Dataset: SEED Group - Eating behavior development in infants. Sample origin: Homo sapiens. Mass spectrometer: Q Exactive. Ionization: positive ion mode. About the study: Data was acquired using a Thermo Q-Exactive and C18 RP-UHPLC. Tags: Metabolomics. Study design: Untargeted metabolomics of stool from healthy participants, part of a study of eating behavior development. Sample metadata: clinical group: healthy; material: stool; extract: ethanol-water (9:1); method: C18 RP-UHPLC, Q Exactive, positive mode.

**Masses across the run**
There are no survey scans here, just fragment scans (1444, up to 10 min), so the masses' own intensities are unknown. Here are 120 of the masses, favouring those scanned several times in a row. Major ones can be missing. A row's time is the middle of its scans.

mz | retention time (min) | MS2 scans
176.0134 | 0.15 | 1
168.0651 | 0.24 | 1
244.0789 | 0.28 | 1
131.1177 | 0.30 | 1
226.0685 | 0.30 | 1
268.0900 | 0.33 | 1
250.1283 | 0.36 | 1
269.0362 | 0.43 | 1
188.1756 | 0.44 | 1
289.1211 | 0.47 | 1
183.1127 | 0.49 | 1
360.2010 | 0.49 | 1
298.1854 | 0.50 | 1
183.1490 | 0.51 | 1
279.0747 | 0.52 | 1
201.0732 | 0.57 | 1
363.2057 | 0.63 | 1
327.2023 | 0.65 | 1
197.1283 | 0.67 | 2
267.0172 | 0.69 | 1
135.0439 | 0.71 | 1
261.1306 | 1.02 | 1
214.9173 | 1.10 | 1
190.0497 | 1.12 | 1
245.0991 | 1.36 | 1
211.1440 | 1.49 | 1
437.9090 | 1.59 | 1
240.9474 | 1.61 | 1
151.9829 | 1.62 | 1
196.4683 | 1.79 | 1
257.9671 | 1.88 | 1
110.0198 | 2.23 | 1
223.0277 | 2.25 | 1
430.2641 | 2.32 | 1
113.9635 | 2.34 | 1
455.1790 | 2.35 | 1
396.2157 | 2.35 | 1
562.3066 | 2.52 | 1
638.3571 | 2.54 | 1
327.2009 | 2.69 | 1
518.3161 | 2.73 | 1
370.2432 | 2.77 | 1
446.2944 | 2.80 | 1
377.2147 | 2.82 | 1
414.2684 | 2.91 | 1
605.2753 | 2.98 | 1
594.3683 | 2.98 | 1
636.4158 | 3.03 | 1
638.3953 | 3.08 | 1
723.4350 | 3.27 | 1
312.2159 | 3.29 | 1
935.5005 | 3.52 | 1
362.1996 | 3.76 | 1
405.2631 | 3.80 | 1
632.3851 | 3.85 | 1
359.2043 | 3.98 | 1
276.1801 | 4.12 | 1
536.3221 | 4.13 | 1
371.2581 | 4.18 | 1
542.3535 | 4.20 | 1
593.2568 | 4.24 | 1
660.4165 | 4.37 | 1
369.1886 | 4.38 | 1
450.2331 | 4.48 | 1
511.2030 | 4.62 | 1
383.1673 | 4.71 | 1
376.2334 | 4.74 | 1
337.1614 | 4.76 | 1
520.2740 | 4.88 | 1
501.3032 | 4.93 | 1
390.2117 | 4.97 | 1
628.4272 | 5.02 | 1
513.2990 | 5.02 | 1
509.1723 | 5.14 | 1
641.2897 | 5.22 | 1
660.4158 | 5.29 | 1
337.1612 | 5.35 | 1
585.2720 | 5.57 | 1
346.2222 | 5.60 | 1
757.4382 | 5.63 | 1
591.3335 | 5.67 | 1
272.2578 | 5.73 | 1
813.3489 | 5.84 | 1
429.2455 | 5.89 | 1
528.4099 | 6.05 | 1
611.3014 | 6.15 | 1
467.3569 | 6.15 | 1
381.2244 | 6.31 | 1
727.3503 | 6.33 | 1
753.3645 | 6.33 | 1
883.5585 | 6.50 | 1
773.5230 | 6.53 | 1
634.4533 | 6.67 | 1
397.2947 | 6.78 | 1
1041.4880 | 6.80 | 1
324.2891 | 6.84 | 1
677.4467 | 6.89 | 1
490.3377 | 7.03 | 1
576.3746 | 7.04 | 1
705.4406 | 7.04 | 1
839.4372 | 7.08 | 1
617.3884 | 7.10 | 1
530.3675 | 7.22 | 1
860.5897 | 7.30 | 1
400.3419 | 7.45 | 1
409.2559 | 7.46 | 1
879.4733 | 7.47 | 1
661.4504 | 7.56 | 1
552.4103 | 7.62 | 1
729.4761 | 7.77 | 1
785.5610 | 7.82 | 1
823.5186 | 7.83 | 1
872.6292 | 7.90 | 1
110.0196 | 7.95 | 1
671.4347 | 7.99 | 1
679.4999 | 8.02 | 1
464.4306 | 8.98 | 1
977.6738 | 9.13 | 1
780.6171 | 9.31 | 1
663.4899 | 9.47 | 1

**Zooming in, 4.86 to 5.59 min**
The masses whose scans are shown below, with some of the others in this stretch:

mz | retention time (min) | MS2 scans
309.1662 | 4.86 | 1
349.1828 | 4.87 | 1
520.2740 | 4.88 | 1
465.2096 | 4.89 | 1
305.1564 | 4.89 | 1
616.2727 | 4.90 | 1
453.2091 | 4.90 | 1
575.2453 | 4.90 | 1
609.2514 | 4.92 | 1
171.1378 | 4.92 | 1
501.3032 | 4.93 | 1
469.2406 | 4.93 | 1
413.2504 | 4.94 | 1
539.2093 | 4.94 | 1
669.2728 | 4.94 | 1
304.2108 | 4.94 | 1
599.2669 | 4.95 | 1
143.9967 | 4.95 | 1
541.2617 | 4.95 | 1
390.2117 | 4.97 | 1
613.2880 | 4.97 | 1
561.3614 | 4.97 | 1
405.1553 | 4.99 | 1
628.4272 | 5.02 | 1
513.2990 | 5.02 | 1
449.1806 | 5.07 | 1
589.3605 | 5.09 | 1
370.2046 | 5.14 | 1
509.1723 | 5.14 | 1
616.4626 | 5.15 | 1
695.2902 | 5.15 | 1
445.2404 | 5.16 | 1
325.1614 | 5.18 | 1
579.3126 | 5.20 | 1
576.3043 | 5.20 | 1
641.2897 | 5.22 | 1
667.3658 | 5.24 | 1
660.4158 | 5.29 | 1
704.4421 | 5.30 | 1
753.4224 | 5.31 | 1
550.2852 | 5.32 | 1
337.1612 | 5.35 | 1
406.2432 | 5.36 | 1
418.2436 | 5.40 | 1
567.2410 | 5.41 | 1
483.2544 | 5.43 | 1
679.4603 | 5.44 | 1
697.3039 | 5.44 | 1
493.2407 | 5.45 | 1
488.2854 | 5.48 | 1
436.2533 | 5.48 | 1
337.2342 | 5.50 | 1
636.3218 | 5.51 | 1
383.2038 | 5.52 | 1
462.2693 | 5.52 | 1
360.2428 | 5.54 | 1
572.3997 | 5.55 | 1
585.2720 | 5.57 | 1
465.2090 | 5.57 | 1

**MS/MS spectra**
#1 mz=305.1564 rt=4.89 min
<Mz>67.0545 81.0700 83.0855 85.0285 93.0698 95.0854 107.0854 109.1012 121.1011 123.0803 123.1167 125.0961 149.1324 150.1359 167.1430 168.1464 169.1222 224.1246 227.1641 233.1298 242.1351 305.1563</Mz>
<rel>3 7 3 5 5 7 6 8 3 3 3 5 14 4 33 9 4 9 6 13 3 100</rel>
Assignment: Likely Hexaethylene glycol, OCCOCCOCCOCCOCCOCCO (C12H26O7, [M+Na]+). This ion alone may not settle the call. (p = 0.85).
Peaks:
305.1563: precursor
169.1222: C10H17O2+
167.1430: C11H19O+
149.1324: C11H17+
125.0961: C8H13O+
123.1167: C9H15+
123.0803: C8H11O+
121.1011: C9H13+
109.1012: C8H13+
107.0854: C8H11+
95.0854: C7H11+
93.0698: C7H9+
85.0285: C4H5O2+
83.0855: C6H11+
81.0700: C6H9+
67.0545: C5H7+

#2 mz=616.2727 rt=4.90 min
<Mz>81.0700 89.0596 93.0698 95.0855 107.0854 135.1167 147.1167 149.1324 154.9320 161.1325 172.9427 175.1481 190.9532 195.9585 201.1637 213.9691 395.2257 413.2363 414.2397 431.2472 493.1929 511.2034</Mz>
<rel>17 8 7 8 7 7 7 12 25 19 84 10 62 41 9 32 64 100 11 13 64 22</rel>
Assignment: Low-mass fragments fit 161.1325 C12H17+, 149.1324 C11H17+, 147.1167 C11H15+, 135.1167 C10H15+, 107.0854 C8H11+, 95.0855 C7H11+, 93.0698 C7H9+, 89.0596 C4H9O2+, 81.0700 C6H9+. No formula scored well. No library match.

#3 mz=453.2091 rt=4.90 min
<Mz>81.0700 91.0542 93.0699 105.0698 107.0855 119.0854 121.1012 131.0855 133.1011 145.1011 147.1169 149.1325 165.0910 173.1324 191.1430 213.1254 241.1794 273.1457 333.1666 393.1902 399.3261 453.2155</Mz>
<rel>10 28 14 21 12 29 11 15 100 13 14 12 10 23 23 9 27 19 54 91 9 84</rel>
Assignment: Precursor loses C6H12O6 to 273.1457. Low-mass fragments fit 173.1324 C13H17+, 149.1325 C11H17+, 147.1169 C11H15+, 145.1011 C11H13+, 131.0855 C10H11+, 121.1012 C9H13+, 119.0854 C9H11+, 107.0855 C8H11+, 105.0698 C8H9+, 93.0699 C7H9+, 91.0542 C7H7+, 81.0700 C6H9+. Commonly read as 91.0542 (benzyl or tropylium), though other structures fit. Tentative formulas, best first: C21H34NaO9+ 0.25. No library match.

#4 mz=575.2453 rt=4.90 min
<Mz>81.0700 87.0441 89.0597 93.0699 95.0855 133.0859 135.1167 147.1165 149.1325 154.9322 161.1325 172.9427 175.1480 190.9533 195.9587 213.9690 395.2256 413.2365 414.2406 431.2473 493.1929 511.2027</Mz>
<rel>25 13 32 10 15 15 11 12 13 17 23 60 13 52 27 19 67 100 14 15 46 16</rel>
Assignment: Low-mass fragments fit 161.1325 C12H17+, 149.1325 C11H17+, 147.1165 C11H15+, 135.1167 C10H15+, 95.0855 C7H11+, 93.0699 C7H9+, 89.0597 C4H9O2+, 87.0441 C4H7O2+, 81.0700 C6H9+. Commonly read as 89.0597 (polyethylene glycol unit), though other structures fit. No formula scored well. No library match.

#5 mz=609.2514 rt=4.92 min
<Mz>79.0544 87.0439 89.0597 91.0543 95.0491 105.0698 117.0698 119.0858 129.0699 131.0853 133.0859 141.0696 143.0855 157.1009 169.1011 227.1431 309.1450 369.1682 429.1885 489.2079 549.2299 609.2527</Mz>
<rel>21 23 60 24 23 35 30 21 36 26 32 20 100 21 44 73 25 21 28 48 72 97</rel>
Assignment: Likely formula C28H42O13 ([M+Na]+, ion C28H42NaO13+). (p = 0.83).
Peaks:
609.2527: precursor
549.2299: C26H38NaO11+ (loss of C2H4O2)
489.2079: C24H34NaO9+
429.1885: C22H30NaO7+
369.1682: C20H26NaO5+
309.1450: C18H22NaO3+
227.1431: C16H19O+
169.1011: C13H13+
157.1009: C12H13+
143.0855: C11H11+
141.0696: C11H9+
131.0853: C10H11+
129.0699: C10H9+
119.0858: C9H11+
117.0698: C9H9+
105.0698: C8H9+
95.0491: C6H7O+
91.0543: C7H7+
89.0597: C4H9O2+
87.0439: C4H7O2+
79.0544: C6H7+

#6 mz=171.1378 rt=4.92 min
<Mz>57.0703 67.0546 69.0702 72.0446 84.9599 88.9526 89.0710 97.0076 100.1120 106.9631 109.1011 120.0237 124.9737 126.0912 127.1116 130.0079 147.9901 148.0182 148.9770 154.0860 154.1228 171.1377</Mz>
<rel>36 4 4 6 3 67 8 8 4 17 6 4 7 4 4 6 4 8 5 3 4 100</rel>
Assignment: The ion is C10H19O2+.

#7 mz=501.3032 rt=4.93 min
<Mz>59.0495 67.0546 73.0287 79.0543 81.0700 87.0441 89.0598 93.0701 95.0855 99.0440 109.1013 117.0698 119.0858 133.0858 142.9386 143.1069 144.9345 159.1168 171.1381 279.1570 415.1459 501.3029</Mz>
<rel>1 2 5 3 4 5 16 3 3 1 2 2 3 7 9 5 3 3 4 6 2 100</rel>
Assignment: Low-mass fragments fit 171.1381 C10H19O2+, 159.1168 C12H15+, 143.1069 C8H15O2+, 119.0858 C9H11+, 117.0698 C9H9+, 109.1013 C8H13+, 99.0440 C5H7O2+, 95.0855 C7H11+, 93.0701 C7H9+, 89.0598 C4H9O2+, 87.0441 C4H7O2+, 81.0700 C6H9+, 79.0543 C6H7+, 73.0287 C3H5O2+, 67.0546 C5H7+, 59.0495 C3H7O+. Commonly read as 89.0598 (polyethylene glycol unit), though other structures fit. No formula scored well. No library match.

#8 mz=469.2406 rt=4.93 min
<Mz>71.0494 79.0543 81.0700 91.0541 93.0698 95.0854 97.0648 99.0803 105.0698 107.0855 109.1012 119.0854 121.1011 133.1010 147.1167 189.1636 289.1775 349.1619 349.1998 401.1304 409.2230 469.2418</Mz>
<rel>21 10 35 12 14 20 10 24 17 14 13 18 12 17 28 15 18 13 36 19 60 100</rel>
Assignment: Precursor loses C6H12O6 to 289.1775. Low-mass fragments fit 147.1167 C11H15+, 121.1011 C9H13+, 119.0854 C9H11+, 109.1012 C8H13+, 107.0855 C8H11+, 105.0698 C8H9+, 99.0803 C6H11O+, 97.0648 C6H9O+, 95.0854 C7H11+, 93.0698 C7H9+, 91.0541 C7H7+, 81.0700 C6H9+, 79.0543 C6H7+, 71.0494 C4H7O+. Commonly read as 91.0541 (benzyl or tropylium), though other structures fit. Tentative formulas, best first: C22H38NaO9+ 0.19. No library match.

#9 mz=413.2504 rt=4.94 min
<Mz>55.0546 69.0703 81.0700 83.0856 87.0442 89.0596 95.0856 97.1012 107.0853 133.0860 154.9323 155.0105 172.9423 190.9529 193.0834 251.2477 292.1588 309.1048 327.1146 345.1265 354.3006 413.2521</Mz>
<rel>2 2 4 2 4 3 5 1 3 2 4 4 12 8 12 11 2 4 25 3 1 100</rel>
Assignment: Best ion formula, uncertain: C20H38NaO7+. This ion alone may not settle the call.

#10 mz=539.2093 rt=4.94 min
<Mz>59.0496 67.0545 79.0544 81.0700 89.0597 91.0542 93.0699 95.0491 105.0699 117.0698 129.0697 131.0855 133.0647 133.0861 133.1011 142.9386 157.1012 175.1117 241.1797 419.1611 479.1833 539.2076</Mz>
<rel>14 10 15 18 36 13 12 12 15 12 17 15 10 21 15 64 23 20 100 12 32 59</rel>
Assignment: Low-mass fragments fit 157.1012 C12H13+, 131.0855 C10H11+, 129.0697 C10H9+, 117.0698 C9H9+, 105.0699 C8H9+, 95.0491 C6H7O+, 93.0699 C7H9+, 91.0542 C7H7+, 89.0597 C4H9O2+, 81.0700 C6H9+, 79.0544 C6H7+, 67.0545 C5H7+, 59.0496 C3H7O+. Commonly read as 89.0597 (polyethylene glycol unit), though other structures fit. No formula scored well. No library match.

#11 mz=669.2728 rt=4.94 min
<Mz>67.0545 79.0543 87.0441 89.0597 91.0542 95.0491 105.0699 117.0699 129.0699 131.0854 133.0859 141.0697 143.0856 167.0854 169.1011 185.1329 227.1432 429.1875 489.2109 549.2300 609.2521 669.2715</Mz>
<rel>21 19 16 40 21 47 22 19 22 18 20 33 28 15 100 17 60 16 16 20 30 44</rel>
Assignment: Best ion formula, uncertain: C30H46NaO15+. This ion alone may not settle the call. (p = 0.63).
Peaks:
669.2715: precursor
609.2521: C28H42NaO13+ (loss of C2H4O2)
549.2300: C26H38NaO11+
489.2109: C24H34NaO9+
429.1875: C22H30NaO7+
227.1432: C16H19O+
185.1329: C14H17+
169.1011: C13H13+
167.0854: C13H11+
143.0856: C11H11+
141.0697: C11H9+
131.0854: C10H11+
129.0699: C10H9+
117.0699: C9H9+
105.0699: C8H9+
95.0491: C6H7O+
91.0542: C7H7+
89.0597: C4H9O2+
87.0441: C4H7O2+
79.0543: C6H7+
67.0545: C5H7+

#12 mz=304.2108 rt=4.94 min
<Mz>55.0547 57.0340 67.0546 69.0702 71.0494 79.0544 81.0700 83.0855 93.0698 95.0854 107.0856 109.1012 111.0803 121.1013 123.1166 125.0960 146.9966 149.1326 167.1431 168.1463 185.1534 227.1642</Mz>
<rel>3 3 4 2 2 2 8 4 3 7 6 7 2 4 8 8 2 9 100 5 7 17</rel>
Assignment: Likely formula C15H26O5 ([M+NH4]+, ion C15H30NO5+). (p = 0.81).
Peaks:
227.1642: C13H23O3+ (loss of C2H7NO2)
185.1534: C11H21O2+
167.1431: C11H19O+
149.1326: C11H17+
125.0960: C8H13O+
123.1166: C9H15+
121.1013: C9H13+
109.1012: C8H13+
107.0856: C8H11+
95.0854: C7H11+
81.0700: C6H9+

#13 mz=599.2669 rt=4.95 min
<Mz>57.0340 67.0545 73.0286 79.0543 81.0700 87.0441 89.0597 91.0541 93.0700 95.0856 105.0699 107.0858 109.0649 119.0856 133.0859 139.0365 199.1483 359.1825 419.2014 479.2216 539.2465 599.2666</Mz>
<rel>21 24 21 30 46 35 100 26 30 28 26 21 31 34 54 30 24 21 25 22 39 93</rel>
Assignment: Best ion formula, uncertain: C27H44NaO13+. This ion alone may not settle the call. (p = 0.54).
Peaks:
599.2666: precursor
539.2465: C25H40NaO11+ (loss of C2H4O2)
359.1825: C19H28NaO5+
199.1483: C15H19+
139.0365: C5H8NaO3+
119.0856: C9H11+
109.0649: C7H9O+
107.0858: C8H11+
105.0699: C8H9+
95.0856: C7H11+
93.0700: C7H9+
91.0541: C7H7+
89.0597: C4H9O2+
87.0441: C4H7O2+
81.0700: C6H9+
79.0543: C6H7+
73.0286: C3H5O2+
67.0545: C5H7+
57.0340: C3H5O+

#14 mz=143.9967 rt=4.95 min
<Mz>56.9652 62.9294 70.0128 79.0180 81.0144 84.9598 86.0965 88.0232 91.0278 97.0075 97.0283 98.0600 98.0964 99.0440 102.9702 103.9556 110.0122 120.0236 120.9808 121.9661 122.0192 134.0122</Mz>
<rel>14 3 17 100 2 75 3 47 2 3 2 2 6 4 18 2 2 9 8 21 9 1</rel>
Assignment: Low-mass fragments fit 79.0180 C5H3O+. No formula scored well. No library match.

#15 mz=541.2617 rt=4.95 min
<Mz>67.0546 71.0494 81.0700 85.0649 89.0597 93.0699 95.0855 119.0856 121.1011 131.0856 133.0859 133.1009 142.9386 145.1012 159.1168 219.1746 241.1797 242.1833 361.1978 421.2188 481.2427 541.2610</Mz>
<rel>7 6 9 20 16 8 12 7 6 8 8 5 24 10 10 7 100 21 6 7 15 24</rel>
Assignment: Best ion formula, uncertain: C27H41O11+. A better scan would help confirm this. (p = 0.67).
Peaks:
541.2610: precursor
481.2427: C25H37O9+ (loss of C2H4O2)
241.1797: C14H25O3+
219.1746: C15H23O+
159.1168: C12H15+
145.1012: C11H13+
131.0856: C10H11+
121.1011: C9H13+
119.0856: C9H11+
95.0855: C7H11+
93.0699: C7H9+
89.0597: C4H9O2+
85.0649: C5H9O+
81.0700: C6H9+
71.0494: C4H7O+
67.0546: C5H7+

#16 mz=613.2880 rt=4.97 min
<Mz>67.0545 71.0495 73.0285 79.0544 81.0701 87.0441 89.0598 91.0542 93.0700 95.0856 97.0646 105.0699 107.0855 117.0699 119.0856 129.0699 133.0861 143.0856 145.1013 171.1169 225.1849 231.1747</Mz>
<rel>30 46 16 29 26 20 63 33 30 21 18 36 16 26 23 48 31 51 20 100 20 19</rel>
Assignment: Low-mass fragments fit 171.1169 C13H15+, 145.1013 C11H13+, 143.0856 C11H11+, 129.0699 C10H9+, 119.0856 C9H11+, 117.0699 C9H9+, 107.0855 C8H11+, 105.0699 C8H9+, 97.0646 C6H9O+, 95.0856 C7H11+, 93.0700 C7H9+, 91.0542 C7H7+, 89.0598 C4H9O2+, 87.0441 C4H7O2+, 81.0701 C6H9+, 79.0544 C6H7+, 73.0285 C3H5O2+, 71.0495 C4H7O+, 67.0545 C5H7+. Commonly read as 91.0542 (benzyl or tropylium), 89.0598 (polyethylene glycol unit), though other structures fit. No formula scored well. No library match.

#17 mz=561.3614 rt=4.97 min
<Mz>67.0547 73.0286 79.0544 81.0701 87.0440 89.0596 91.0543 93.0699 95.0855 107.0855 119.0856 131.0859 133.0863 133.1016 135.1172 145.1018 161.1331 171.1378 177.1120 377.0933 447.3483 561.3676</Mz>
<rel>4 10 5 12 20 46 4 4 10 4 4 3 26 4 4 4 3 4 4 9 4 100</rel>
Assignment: Low-mass fragments fit 161.1331 C12H17+, 145.1018 C11H13+, 135.1172 C10H15+, 131.0859 C10H11+, 119.0856 C9H11+, 107.0855 C8H11+, 95.0855 C7H11+, 93.0699 C7H9+, 91.0543 C7H7+, 89.0596 C4H9O2+, 87.0440 C4H7O2+, 81.0701 C6H9+, 79.0544 C6H7+, 73.0286 C3H5O2+, 67.0547 C5H7+. Commonly read as 89.0596 (polyethylene glycol unit), though other structures fit. Tentative formulas, best first: C29H53O10+ 0.34. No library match.

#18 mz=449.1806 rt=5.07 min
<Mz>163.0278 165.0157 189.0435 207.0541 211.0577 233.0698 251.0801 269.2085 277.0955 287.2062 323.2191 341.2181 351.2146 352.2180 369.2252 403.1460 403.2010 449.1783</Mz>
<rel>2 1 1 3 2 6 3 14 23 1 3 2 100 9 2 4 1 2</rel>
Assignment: Likely formula C18H34O9S ([M+Na]+, ion C18H34NaO9S+). (p = 0.90). Likely class: Fatty Acyls. This ion alone may not settle the call.
Peaks:
449.1783: precursor
351.2146: C18H32NaO5+ (loss of H2O4S)
269.2085: C14H30NaO3+

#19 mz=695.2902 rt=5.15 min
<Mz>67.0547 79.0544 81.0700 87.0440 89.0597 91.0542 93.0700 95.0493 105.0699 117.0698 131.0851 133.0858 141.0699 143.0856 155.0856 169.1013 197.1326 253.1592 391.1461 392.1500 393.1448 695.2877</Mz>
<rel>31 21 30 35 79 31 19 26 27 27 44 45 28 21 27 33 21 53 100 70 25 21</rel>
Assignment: Low-mass fragments fit 169.1013 C13H13+, 155.0856 C12H11+, 143.0856 C11H11+, 141.0699 C11H9+, 131.0851 C10H11+, 117.0698 C9H9+, 105.0699 C8H9+, 95.0493 C6H7O+, 93.0700 C7H9+, 91.0542 C7H7+, 89.0597 C4H9O2+, 87.0440 C4H7O2+, 81.0700 C6H9+, 79.0544 C6H7+, 67.0547 C5H7+. Commonly read as 91.0542 (benzyl or tropylium), 89.0597 (polyethylene glycol unit), though other structures fit. No formula scored well. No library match.

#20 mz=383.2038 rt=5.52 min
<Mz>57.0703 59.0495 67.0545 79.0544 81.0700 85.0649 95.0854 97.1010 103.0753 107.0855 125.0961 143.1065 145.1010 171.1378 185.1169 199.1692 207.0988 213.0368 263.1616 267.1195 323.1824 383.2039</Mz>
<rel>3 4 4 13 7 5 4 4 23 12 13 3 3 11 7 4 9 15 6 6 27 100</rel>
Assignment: Likely formula C18H32O7 ([M+Na]+, ion C18H32NaO7+). (p = 0.75).
Peaks:
383.2039: precursor
323.1824: C16H28NaO5+ (loss of C2H4O2)
267.1195: C12H20NaO5+
263.1616: C14H24NaO3+
213.0368: C7H10NaO6+
207.0988: C10H16NaO3+
199.1692: C12H23O2+
185.1169: C10H17O3+
171.1378: C10H19O2+
145.1010: C11H13+
143.1065: C8H15O2+
125.0961: C8H13O+
107.0855: C8H11+
103.0753: C5H11O2+
97.1010: C7H13+
95.0854: C7H11+
85.0649: C5H9O+
81.0700: C6H9+
79.0544: C6H7+
67.0545: C5H7+
59.0495: C3H7O+
57.0703: C4H9+

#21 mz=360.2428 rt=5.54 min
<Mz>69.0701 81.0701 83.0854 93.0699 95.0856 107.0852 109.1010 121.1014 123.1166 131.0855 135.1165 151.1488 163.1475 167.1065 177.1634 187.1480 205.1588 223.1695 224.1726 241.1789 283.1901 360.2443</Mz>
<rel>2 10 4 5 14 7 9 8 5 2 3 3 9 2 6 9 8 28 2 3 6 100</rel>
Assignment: Low-mass fragments fit 163.1475 C12H19+, 151.1488 C11H19+, 135.1165 C10H15+, 131.0855 C10H11+, 123.1166 C9H15+, 121.1014 C9H13+, 109.1010 C8H13+, 107.0852 C8H11+, 95.0856 C7H11+, 93.0699 C7H9+, 83.0854 C6H11+, 81.0701 C6H9+, 69.0701 C5H9+. No formula scored well. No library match.

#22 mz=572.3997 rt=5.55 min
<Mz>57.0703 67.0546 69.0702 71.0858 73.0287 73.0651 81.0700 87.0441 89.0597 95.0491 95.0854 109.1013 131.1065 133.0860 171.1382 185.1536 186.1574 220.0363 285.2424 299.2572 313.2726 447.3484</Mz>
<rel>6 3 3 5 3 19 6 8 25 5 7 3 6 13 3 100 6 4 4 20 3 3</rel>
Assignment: [M+NH4]+ of C27H54O11; best candidate, uncertain: CCCCCCCCC(=O)OCCOCCOCCOCCOCCOCCOCCOCCOCCO. (p = 0.63). Likely class: Fatty Acyls.
Ranked candidates for C27H54O11 [M+NH4]+:
CCCCCCCCC(=O)OCCOCCOCCOCCOCCOCCOCCOCCOCCO 0.63
something else 0.37
Peaks:
299.2572: C18H35O3+
285.2424: C17H33O3+
185.1536: C11H21O2+
131.1065: C7H15O2+
95.0854: C7H11+
95.0491: C6H7O+
89.0597: C4H9O2+
87.0441: C4H7O2+
81.0700: C6H9+
73.0651: C4H9O+
71.0858: C5H11+
57.0703: C4H9+

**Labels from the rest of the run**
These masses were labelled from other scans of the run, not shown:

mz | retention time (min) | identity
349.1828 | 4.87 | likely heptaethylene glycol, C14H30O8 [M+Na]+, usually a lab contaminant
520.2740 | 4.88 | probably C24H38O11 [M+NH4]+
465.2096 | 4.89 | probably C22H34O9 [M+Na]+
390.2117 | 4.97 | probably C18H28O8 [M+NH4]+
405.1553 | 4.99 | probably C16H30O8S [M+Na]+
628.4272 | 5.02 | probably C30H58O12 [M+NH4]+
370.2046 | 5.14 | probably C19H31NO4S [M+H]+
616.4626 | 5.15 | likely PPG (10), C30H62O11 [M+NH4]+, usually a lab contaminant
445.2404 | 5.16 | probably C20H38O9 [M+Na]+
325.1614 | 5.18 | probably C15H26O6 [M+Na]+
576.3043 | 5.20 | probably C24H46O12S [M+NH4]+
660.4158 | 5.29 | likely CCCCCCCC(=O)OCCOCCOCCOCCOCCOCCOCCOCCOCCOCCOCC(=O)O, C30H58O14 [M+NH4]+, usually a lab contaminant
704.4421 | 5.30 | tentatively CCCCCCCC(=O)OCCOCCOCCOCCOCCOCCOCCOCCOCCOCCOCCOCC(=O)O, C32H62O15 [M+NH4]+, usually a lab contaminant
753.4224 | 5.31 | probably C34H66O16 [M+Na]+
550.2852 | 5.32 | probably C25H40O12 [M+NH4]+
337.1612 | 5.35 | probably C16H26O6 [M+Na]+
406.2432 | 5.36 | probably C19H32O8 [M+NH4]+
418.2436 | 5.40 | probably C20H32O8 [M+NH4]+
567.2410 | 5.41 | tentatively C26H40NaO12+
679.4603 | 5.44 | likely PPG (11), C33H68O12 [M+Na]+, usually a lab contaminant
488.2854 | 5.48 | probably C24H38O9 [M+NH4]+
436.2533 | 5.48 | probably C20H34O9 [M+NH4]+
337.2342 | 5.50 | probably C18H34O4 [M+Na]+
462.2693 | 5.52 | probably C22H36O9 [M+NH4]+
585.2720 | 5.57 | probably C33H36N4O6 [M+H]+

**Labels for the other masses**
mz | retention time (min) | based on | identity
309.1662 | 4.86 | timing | probably [M+Na]+ of the molecule that gives 304.2108 (C15H26O5)
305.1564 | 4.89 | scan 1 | likely Hexaethylene glycol, C12H26O7 [M+Na]+, usually a lab contaminant
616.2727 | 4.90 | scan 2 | unassigned
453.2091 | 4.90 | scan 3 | unassigned
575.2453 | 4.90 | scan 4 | unassigned
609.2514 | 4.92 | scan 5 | probably C28H42O13 [M+Na]+
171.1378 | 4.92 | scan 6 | probably C10H19O2+
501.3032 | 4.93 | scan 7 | unassigned
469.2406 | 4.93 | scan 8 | unassigned
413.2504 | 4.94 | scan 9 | tentatively C20H38NaO7+
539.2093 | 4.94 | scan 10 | unassigned
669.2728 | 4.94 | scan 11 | tentatively C30H46NaO15+
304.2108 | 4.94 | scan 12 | probably C15H26O5 [M+NH4]+
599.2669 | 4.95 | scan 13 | tentatively C27H44NaO13+
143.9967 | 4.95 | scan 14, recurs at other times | unassigned (perhaps background, or a peak's tail)
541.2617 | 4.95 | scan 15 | tentatively C27H41O11+
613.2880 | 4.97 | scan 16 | unassigned
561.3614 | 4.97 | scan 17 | unassigned
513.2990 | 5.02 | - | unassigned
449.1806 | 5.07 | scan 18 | probably C18H34O9S [M+Na]+
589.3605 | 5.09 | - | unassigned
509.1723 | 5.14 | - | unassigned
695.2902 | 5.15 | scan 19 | unassigned
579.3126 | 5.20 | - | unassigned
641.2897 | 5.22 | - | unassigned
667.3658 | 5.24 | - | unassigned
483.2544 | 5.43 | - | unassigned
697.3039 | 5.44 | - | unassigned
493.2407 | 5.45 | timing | probably [M+Na]+ of the molecule that gives 488.2854 (C24H38O9)
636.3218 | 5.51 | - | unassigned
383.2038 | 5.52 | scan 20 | probably C18H32O7 [M+Na]+
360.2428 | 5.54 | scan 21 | unassigned
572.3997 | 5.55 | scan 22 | tentatively CCCCCCCCC(=O)OCCOCCOCCOCCOCCOCCOCCOCCOCCO, C27H54O11 [M+NH4]+, usually a lab contaminant
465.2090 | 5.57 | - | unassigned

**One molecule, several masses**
- At 4.94 min, 2 masses probably come from one molecule, C15H26O5: 304.2108 [M+NH4]+ and 309.1662 [M+Na]+.
- At 5.48 min, 2 masses probably come from one molecule, C24H38O9: 488.2854 [M+NH4]+ and 493.2407 [M+Na]+.